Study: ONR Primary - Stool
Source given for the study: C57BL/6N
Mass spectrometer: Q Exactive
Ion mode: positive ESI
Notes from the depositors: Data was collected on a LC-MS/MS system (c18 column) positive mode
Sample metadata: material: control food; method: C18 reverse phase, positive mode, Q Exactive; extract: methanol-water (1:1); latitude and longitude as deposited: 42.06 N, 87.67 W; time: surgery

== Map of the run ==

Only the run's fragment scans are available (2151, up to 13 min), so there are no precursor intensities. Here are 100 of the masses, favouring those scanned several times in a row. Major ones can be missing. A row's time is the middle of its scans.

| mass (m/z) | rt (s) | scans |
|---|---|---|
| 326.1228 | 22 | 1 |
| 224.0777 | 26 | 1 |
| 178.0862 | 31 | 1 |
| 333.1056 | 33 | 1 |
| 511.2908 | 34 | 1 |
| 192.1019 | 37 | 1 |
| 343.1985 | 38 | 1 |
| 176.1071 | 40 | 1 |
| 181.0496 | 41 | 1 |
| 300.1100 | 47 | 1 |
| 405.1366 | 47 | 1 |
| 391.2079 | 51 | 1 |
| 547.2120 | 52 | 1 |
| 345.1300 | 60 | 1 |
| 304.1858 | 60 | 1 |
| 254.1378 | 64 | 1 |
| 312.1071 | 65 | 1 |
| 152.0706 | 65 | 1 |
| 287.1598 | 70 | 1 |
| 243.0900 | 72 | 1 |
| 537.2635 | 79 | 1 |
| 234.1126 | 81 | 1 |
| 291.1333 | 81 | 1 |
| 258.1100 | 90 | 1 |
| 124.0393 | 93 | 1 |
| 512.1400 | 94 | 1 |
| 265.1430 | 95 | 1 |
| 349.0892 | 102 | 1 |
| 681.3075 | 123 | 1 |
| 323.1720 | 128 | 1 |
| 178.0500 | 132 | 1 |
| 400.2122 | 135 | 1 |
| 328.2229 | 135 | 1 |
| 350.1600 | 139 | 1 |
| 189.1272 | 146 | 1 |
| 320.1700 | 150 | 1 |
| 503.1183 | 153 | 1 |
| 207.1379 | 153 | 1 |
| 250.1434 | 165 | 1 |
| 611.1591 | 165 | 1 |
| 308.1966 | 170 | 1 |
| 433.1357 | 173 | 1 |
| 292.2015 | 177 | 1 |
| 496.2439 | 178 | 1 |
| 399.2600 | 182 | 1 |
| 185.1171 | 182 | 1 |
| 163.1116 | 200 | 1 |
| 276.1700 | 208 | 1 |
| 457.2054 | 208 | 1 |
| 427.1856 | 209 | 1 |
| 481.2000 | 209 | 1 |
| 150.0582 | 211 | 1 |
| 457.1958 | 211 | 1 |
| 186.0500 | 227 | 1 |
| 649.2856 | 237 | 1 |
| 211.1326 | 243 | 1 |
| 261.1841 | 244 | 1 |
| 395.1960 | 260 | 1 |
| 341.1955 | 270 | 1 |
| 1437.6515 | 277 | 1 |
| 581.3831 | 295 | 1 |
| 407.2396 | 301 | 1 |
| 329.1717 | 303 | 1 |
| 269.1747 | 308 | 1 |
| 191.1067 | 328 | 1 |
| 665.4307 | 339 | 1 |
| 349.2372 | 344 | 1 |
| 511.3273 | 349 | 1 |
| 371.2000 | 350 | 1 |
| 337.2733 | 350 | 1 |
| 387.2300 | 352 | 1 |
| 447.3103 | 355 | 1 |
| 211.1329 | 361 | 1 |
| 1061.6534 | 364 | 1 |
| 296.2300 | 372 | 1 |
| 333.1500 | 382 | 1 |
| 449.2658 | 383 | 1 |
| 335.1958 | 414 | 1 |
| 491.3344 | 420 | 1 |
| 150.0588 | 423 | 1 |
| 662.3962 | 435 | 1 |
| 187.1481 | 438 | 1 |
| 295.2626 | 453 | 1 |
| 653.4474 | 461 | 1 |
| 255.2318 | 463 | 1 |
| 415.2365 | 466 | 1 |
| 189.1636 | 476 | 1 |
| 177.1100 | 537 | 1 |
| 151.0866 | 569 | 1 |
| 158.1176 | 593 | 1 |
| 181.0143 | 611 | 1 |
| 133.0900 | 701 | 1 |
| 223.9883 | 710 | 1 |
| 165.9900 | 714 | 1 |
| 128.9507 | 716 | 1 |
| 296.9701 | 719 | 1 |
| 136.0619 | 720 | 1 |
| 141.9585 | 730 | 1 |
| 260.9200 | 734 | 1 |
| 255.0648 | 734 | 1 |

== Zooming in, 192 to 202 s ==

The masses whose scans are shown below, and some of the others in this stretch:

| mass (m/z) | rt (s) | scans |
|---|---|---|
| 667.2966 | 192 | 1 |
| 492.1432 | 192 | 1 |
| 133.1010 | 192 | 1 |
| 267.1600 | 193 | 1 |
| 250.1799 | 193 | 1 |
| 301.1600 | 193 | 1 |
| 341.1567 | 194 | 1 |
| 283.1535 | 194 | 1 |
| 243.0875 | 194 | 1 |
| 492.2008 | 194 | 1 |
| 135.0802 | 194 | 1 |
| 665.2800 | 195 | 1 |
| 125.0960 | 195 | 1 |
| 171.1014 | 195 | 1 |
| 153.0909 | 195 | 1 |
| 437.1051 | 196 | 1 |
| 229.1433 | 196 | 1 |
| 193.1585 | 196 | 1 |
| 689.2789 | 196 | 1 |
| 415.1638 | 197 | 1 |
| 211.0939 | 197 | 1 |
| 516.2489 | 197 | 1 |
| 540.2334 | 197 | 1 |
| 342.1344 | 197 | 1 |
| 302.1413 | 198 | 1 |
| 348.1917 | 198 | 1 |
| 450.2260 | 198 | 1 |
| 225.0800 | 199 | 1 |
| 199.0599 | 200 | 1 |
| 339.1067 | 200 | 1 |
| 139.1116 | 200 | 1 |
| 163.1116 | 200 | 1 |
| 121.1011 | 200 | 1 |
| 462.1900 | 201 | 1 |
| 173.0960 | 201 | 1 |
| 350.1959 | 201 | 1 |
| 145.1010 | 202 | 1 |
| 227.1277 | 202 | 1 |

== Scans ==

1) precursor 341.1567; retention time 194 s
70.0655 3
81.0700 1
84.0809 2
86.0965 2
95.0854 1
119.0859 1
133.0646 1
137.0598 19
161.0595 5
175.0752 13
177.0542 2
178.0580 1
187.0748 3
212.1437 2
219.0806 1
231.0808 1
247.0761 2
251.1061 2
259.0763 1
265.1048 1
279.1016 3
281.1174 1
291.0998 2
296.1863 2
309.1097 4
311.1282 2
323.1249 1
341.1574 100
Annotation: Small ions: 119.0859 C9H11+, 95.0854 C7H11+, 86.0965 C5H12N+, 84.0809 C5H10N+, 81.0700 C6H9+, 70.0655 C4H8N+. No confident formula. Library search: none.

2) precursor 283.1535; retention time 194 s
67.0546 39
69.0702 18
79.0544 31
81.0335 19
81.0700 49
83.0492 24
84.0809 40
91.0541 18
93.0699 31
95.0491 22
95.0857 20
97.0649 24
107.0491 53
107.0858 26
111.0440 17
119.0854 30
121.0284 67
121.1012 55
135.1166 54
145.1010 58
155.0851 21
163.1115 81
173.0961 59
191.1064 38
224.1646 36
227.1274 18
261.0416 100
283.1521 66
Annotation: Neutral losses: C6H10O5 to 121.1012. Small ions: 163.1115 C11H15O+, 145.1010 C11H13+, 135.1166 C10H15+, 121.1012 C9H13+, 119.0854 C9H11+, 111.0440 C6H7O2+, 107.0858 C8H11+, 107.0491 C7H7O+, 97.0649 C6H9O+, 95.0857 C7H11+, 95.0491 C6H7O+, 93.0699 C7H9+, 91.0541 C7H7+, 84.0809 C5H10N+, 83.0492 C5H7O+, 81.0700 C6H9+, 81.0335 C5H5O+, 79.0544 C6H7+, 69.0702 C5H9+, 67.0546 C5H7+. Commonly read as 91.0541 (benzyl or tropylium), 84.0809 (lysine or pipecolate immonium), though other structures fit. No confident formula. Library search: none.

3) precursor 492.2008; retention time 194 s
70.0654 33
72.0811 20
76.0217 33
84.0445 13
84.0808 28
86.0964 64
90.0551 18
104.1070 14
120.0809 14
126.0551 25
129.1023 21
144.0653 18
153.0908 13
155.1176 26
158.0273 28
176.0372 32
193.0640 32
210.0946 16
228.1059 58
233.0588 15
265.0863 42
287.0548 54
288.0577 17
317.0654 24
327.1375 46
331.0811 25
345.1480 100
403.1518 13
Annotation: Best ion formula, uncertain: C20H34N3O9S+.
Peak assignments:
403.1518 C17H27N2O7S+ (C3H7NO2 lost)
345.1480 C15H25N2O5S+
331.0811 C9H19N2O9S+
327.1375 C15H23N2O4S+
317.0654 C8H17N2O9S+
287.0548 C7H15N2O8S+
265.0863 C17H13O3+
228.1059 C11H18NO2S+
210.0946 C11H16NOS+
176.0372 C6H10NO3S+
158.0273 C6H8NO2S+
155.1176 C8H15N2O+
153.0908 C9H13O2+
144.0653 C6H10NO3+
129.1023 C6H13N2O+
126.0551 C6H8NO2+
120.0809 C8H10N+
104.1070 C5H14NO+
90.0551 C3H8NO2+
86.0964 C5H12N+
84.0808 C5H10N+
84.0445 C4H6NO+
76.0217 C2H6NS+
72.0811 C4H10N+
70.0654 C4H8N+

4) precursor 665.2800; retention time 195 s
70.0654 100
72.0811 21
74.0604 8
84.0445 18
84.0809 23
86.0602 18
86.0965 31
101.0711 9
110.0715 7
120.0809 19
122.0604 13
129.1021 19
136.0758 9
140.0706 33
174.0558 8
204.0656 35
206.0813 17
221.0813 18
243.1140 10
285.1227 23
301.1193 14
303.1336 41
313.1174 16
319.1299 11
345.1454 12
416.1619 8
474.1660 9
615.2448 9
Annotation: C34H41N4O10+; most likely C34H40N4O10 as [M+H]+. No structure assigned.
Peak assignments:
615.2448 C33H35N4O8+
474.1660 C26H24N3O6+
345.1454 C18H21N2O5+
319.1299 C16H19N2O5+
313.1174 C17H17N2O4+
303.1336 C16H19N2O4+
301.1193 C16H17N2O4+
285.1227 C16H17N2O3+
206.0813 C11H12NO3+
204.0656 C11H10NO3+
174.0558 C10H8NO2+
140.0706 C7H10NO2+
136.0758 C8H10NO+
129.1021 C6H13N2O+
122.0604 C7H8NO+
120.0809 C8H10N+
110.0715 C5H8N3+
101.0711 C4H9N2O+
86.0965 C5H12N+
86.0602 C4H8NO+
84.0809 C5H10N+
84.0445 C4H6NO+
74.0604 C3H8NO+
72.0811 C4H10N+
70.0654 C4H8N+

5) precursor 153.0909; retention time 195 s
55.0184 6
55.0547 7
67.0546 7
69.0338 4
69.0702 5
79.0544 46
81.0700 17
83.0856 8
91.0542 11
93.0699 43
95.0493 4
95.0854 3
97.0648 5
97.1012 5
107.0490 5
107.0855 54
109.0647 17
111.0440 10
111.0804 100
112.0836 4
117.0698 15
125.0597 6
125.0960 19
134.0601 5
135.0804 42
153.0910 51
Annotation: The ion is C9H13O2+.
Peak assignments:
153.0910 C9H13O2+ (precursor)
135.0804 C9H11O+ (H2O lost)
125.0960 C8H13O+ (CO lost)
125.0597 C7H9O2+ (C2H4 lost)
117.0698 C9H9+ (2 H2O lost)
111.0804 C7H11O+ (C2H2O lost)
111.0440 C6H7O2+ (C3H6 lost)
109.0647 C7H9O+ (C2H4O lost)
107.0855 C8H11+ (CH2O2 lost)
107.0490 C7H7O+ (C2H6O lost)
97.1012 C7H13+ (C2O2 lost)
97.0648 C6H9O+ (C3H4O lost)
95.0493 C6H7O+ (C3H6O lost)
93.0699 C7H9+ (C2H4O2 lost)
91.0542 C7H7+ (C2H6O2 lost)
83.0856 C6H11+ (C3H2O2 lost)
81.0700 C6H9+ (C3H4O2 lost)
79.0544 C6H7+ (C3H6O2 lost)
69.0702 C5H9+ (C4H4O2 lost)
67.0546 C5H7+ (C4H6O2 lost)
55.0547 C4H7+ (C5H6O2 lost)
55.0184 C3H3O+ (C6H10O lost)

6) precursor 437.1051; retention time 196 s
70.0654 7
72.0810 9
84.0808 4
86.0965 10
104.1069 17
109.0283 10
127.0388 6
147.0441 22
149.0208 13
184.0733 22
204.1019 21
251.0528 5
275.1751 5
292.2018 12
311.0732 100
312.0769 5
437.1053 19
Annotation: C18H22NaO11+; most likely C18H22O11 as [M+Na]+. No structure assigned.
Peak assignments:
437.1053 C18H22NaO11+ (precursor)
311.0732 C12H16NaO8+
251.0528 C10H12NaO6+
149.0208 C6H6NaO3+
147.0441 C9H7O2+
127.0388 C6H7O3+
109.0283 C6H5O2+

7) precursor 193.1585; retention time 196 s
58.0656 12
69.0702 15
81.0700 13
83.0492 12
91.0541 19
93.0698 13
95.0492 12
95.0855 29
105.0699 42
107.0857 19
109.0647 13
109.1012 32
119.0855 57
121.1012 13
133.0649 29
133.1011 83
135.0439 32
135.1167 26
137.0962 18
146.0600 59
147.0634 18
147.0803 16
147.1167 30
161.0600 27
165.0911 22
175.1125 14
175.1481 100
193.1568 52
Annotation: Neutral losses: H2O to 175.1481, C2H6O to 147.1167, C4H8 to 137.0962. Small ions: 147.1167 C11H15+, 137.0962 C9H13O+, 135.1167 C10H15+, 133.1011 C10H13+, 121.1012 C9H13+, 119.0855 C9H11+, 109.1012 C8H13+, 109.0647 C7H9O+, 107.0857 C8H11+, 105.0699 C8H9+, 95.0855 C7H11+, 95.0492 C6H7O+, 93.0698 C7H9+, 91.0541 C7H7+, 83.0492 C5H7O+, 81.0700 C6H9+, 69.0702 C5H9+. Commonly read as 91.0541 (benzyl or tropylium), though other structures fit. No confident formula. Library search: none.

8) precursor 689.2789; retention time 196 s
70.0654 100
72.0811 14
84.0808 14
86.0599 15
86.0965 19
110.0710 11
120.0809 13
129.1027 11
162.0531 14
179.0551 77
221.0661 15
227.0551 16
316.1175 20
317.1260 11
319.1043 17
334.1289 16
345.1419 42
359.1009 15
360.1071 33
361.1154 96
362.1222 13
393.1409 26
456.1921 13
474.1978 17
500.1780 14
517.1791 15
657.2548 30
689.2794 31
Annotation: Best ion formula, uncertain: C34H42N4NaO10+.
Chance of each structure for C34H42N4O10 [M+Na]+:
0.14 COC(=O)C1C(=O)c2c([nH]c(CC3NC(=O)C(C)=C3CCO)c2C)C1c1[nH]c(CC2NC(=O)C(C(O)CO)=C2C)c(C)c1CCC(=O)O (in silico)
0.86 none of these
Peak assignments:
689.2794 C34H42N4NaO10+ (precursor)
657.2548 C33H38N4NaO9+ (CH4O lost)
517.1791 C23H30N2NaO10+
500.1780 C26H27N3NaO6+
456.1921 C27H26N3O4+
360.1071 C18H18NO7+
359.1009 C19H16N2NaO4+
345.1419 C16H22N2NaO5+
334.1289 C17H20NO6+
317.1260 C18H18N2NaO2+
316.1175 C17H18NO5+
227.0551 C10H11O6+
179.0551 C6H11O6+
162.0531 C7H9NNaO2+
129.1027 C6H13N2O+
120.0809 C8H10N+
110.0710 C5H8N3+
86.0965 C5H12N+
86.0599 C4H8NO+
84.0808 C5H10N+
72.0811 C4H10N+
70.0654 C4H8N+

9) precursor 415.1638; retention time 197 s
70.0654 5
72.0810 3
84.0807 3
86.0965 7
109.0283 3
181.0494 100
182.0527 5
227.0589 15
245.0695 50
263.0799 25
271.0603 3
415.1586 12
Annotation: Small ions: 86.0965 C5H12N+, 70.0654 C4H8N+. Candidate ion formulas, none certain: C17H27N4O6S+, score 0.20. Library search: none.

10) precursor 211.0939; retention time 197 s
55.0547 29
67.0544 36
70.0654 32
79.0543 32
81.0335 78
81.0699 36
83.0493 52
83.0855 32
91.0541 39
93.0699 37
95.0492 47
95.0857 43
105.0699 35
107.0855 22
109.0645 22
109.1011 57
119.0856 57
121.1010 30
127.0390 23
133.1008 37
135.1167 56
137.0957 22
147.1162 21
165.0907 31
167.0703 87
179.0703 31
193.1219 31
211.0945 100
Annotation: Small ions: 109.1011 C8H13+, 95.0857 C7H11+, 83.0855 C6H11+, 83.0493 C5H7O+, 81.0699 C6H9+, 70.0654 C4H8N+, 67.0544 C5H7+, 55.0547 C4H7+. Commonly read as 70.0654 (proline immonium), though other structures fit. No confident formula. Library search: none.

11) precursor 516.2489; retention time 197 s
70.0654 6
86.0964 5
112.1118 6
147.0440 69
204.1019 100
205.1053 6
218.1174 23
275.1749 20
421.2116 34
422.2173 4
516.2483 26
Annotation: Small ions: 112.1118 C7H14N+, 86.0964 C5H12N+, 70.0654 C4H8N+. No confident formula. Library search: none.

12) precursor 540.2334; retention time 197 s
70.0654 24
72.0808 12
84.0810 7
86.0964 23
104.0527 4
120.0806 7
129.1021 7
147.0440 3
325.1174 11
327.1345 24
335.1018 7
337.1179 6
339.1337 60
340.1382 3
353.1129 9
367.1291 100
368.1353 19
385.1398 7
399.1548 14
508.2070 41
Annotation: Best ion formula, uncertain: C28H34N3O8+.
Peak assignments:
508.2070 C27H30N3O7+ (CH4O lost)
399.1548 C21H23N2O6+
385.1398 C20H21N2O6+
367.1291 C20H19N2O5+
353.1129 C19H17N2O5+
339.1337 C19H19N2O4+
337.1179 C19H17N2O4+
335.1018 C19H15N2O4+
327.1345 C18H19N2O4+
325.1174 C18H17N2O4+
129.1021 C6H13N2O+
120.0806 C8H10N+
86.0964 C5H12N+
84.0810 C5H10N+
72.0808 C4H10N+
70.0654 C4H8N+

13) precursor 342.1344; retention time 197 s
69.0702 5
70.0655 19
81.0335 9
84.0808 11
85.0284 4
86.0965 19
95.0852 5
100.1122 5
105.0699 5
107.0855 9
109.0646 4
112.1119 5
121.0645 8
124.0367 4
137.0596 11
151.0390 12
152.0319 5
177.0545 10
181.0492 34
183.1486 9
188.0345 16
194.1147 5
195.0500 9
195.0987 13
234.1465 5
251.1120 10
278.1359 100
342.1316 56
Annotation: Best ion formula, uncertain: C19H20NO5+. A better scan would help confirm this.
Chance of each structure for C19H19NO5 [M+H]+:
0.20 O=C1CC(c2ccc(O)cc2)Oc2cc(O)c(C3CCCN3)c(O)c21
0.03 O=C1c2c(cc(O)c(C3CCCN3)c2O)OCC1c1ccc(O)cc1 (in silico)
0.77 none of these
Peak assignments:
342.1316 C19H20NO5+ (precursor)
188.0345 C10H6NO3+
181.0492 C9H9O4+
177.0545 C10H9O3+
151.0390 C8H7O3+
137.0596 C8H9O2+
121.0645 C8H9O+
112.1119 C7H14N+
109.0646 C7H9O+
107.0855 C8H11+
105.0699 C8H9+
95.0852 C7H11+
86.0965 C5H12N+
85.0284 C4H5O2+
84.0808 C5H10N+
81.0335 C5H5O+
70.0655 C4H8N+
69.0702 C5H9+

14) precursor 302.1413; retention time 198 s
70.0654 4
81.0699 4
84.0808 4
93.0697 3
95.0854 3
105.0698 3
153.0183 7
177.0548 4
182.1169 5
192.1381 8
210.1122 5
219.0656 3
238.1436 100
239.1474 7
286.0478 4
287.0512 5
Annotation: Candidate ion formulas, none certain: C14H24NO4S+, score 0.54. The first would be C14H23NO4S as [M+H]+. If C14H24NO4S+: assigned product ions: 238.1436 C13H20NO3+, 210.1122 C11H16NO3+, 192.1381 C12H18NO+, 182.1169 C10H16NO2+, 153.0183 C7H5O4+, 84.0808 C5H10N+, 81.0699 C6H9+. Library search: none.

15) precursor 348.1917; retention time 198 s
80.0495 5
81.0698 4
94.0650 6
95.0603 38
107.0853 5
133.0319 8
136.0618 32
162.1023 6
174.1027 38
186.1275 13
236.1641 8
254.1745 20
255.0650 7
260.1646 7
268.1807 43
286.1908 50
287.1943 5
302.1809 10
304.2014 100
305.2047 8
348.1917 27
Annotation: Neutral losses: CO2 to 304.2014. Small ions: 174.1027 C10H12N3+, 162.1023 C9H12N3+, 136.0618 C5H6N5+, 107.0853 C8H11+, 95.0603 C5H7N2+, 94.0650 C6H8N+. Commonly read as 136.0618 (protonated adenine), though other structures fit. Candidate ion formulas, none certain: C18H26N3O4+, score 0.33. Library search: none.

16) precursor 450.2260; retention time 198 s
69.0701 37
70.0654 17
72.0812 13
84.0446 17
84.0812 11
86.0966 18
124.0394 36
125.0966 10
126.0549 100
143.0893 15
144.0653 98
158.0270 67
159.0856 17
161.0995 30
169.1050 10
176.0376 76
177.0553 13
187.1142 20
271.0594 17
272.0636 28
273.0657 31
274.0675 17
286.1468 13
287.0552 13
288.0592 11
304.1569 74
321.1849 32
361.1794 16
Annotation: C19H36N3O7S+; most likely C19H35N3O7S as [M+H]+. No structure assigned.
Peak assignments:
361.1794 C16H29N2O5S+ (C3H7NO2 lost)
321.1849 C14H29N2O4S+
304.1569 C14H26NO4S+
286.1468 C14H24NO3S+
274.0675 C9H12N3O7+
273.0657 C11H15NO5S+•
271.0594 C7H15N2O7S+
187.1142 C10H19OS+
177.0553 C10H9O3+
176.0376 C6H10NO3S+
169.1050 C10H17S+
161.0995 C8H17OS+
158.0270 C6H8NO2S+
144.0653 C6H10NO3+
143.0893 C8H15S+
126.0549 C6H8NO2+
125.0966 C8H13O+
124.0394 C6H6NO2+
86.0966 C5H12N+
84.0812 C5H10N+
84.0446 C4H6NO+
72.0812 C4H10N+
70.0654 C4H8N+
69.0701 C5H9+

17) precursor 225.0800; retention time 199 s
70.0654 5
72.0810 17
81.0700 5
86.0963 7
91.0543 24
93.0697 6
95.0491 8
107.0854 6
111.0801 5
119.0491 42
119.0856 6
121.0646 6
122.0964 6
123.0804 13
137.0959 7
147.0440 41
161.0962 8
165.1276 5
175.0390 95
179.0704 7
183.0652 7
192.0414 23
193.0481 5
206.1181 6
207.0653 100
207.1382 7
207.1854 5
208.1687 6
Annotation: Small ions: 137.0959 C9H13O+, 123.0804 C8H11O+, 122.0964 C8H12N+, 121.0646 C8H9O+, 119.0856 C9H11+, 111.0801 C7H11O+, 107.0854 C8H11+, 95.0491 C6H7O+, 93.0697 C7H9+, 91.0543 C7H7+, 86.0963 C5H12N+, 81.0700 C6H9+, 72.0810 C4H10N+, 70.0654 C4H8N+. Commonly read as 91.0543 (benzyl or tropylium), though other structures fit. No confident formula. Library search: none.

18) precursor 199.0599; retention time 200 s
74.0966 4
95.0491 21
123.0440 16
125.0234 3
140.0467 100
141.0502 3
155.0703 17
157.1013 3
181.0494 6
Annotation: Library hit: Syringic acid; C9H10O5; [M+H]+; COc1cc(C(=O)O)cc(OC)c1O. Isomers are not excluded. (Benzenoids / Benzene and substituted derivatives).
Peak assignments:
181.0494 C9H9O4+ (H2O lost)
155.0703 C8H11O3+ (CO2 lost)
140.0467 C7H8O3+•
125.0234 C6H5O3+ (C3H6O2 lost)
123.0440 C7H7O2+ (C2H4O3 lost)
95.0491 C6H7O+

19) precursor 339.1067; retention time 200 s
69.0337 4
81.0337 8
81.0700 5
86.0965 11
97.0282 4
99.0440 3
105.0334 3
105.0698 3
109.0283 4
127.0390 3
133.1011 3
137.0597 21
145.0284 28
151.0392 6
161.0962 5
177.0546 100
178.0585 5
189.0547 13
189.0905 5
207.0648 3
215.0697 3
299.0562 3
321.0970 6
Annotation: Formula only (level 4): ion C16H19O8+; adduct uncertain.
Peak assignments:
321.0970 C16H17O7+ (H2O lost)
189.0905 C12H13O2+
189.0547 C11H9O3+
177.0546 C10H9O3+
161.0962 C11H13O+
151.0392 C8H7O3+
145.0284 C9H5O2+
137.0597 C8H9O2+
97.0282 C5H5O2+
81.0700 C6H9+
81.0337 C5H5O+

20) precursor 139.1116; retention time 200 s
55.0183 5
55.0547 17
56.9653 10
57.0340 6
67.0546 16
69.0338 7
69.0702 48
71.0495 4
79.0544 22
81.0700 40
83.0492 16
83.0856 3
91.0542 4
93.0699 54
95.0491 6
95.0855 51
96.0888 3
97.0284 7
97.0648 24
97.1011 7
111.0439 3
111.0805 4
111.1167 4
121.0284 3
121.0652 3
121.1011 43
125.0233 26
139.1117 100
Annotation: The ion is C9H15O+.
Peak assignments:
139.1117 C9H15O+ (precursor)
121.1011 C9H13+ (H2O lost)
111.1167 C8H15+ (CO lost)
111.0805 C7H11O+ (C2H4 lost)
97.1011 C7H13+ (C2H2O lost)
97.0648 C6H9O+ (C3H6 lost)
95.0855 C7H11+ (C2H4O lost)
95.0491 C6H7O+ (C3H8 lost)
93.0699 C7H9+ (C2H6O lost)
91.0542 C7H7+
83.0856 C6H11+ (C3H4O lost)
83.0492 C5H7O+ (C4H8 lost)
81.0700 C6H9+ (C3H6O lost)
79.0544 C6H7+ (C3H8O lost)
71.0495 C4H7O+ (C5H8 lost)
69.0702 C5H9+ (C4H6O lost)
69.0338 C4H5O+ (C5H10 lost)
67.0546 C5H7+ (C4H8O lost)
57.0340 C3H5O+ (C6H10 lost)
55.0547 C4H7+ (C5H8O lost)
55.0183 C3H3O+ (C6H12 lost)

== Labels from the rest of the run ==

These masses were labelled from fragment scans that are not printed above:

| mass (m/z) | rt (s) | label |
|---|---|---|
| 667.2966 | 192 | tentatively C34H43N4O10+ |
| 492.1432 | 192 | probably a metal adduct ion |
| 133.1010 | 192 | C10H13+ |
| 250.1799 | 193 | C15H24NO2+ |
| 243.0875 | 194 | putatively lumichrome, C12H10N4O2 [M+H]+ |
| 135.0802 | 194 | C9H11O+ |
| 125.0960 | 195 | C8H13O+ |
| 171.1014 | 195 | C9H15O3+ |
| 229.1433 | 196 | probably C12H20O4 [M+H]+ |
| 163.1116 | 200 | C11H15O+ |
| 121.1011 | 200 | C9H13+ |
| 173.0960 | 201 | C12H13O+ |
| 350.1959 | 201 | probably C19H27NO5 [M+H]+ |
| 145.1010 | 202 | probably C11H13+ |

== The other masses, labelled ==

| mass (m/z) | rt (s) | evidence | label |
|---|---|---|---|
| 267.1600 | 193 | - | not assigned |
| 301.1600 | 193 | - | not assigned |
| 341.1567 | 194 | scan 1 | not assigned |
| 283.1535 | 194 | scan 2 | not assigned |
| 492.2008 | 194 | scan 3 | tentatively C20H34N3O9S+ |
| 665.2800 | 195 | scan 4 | probably C34H40N4O10 [M+H]+ |
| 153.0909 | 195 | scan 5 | C9H13O2+ |
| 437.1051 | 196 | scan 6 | probably C18H22O11 [M+Na]+ |
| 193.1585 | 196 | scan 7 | not assigned |
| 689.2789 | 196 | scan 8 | tentatively C34H42N4NaO10+ |
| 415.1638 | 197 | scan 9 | not assigned |
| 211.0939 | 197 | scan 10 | not assigned |
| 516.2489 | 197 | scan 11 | not assigned |
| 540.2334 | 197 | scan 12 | tentatively C28H34N3O8+ |
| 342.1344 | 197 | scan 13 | tentatively C19H20NO5+ |
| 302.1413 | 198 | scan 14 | not assigned |
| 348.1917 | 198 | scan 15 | not assigned |
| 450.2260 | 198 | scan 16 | probably C19H35N3O7S [M+H]+ |
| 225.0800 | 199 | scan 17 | not assigned |
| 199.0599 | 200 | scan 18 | putatively Syringic acid, C9H10O5 [M+H]+ |
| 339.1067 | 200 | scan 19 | C16H19O8+ |
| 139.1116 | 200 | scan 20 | C9H15O+ |
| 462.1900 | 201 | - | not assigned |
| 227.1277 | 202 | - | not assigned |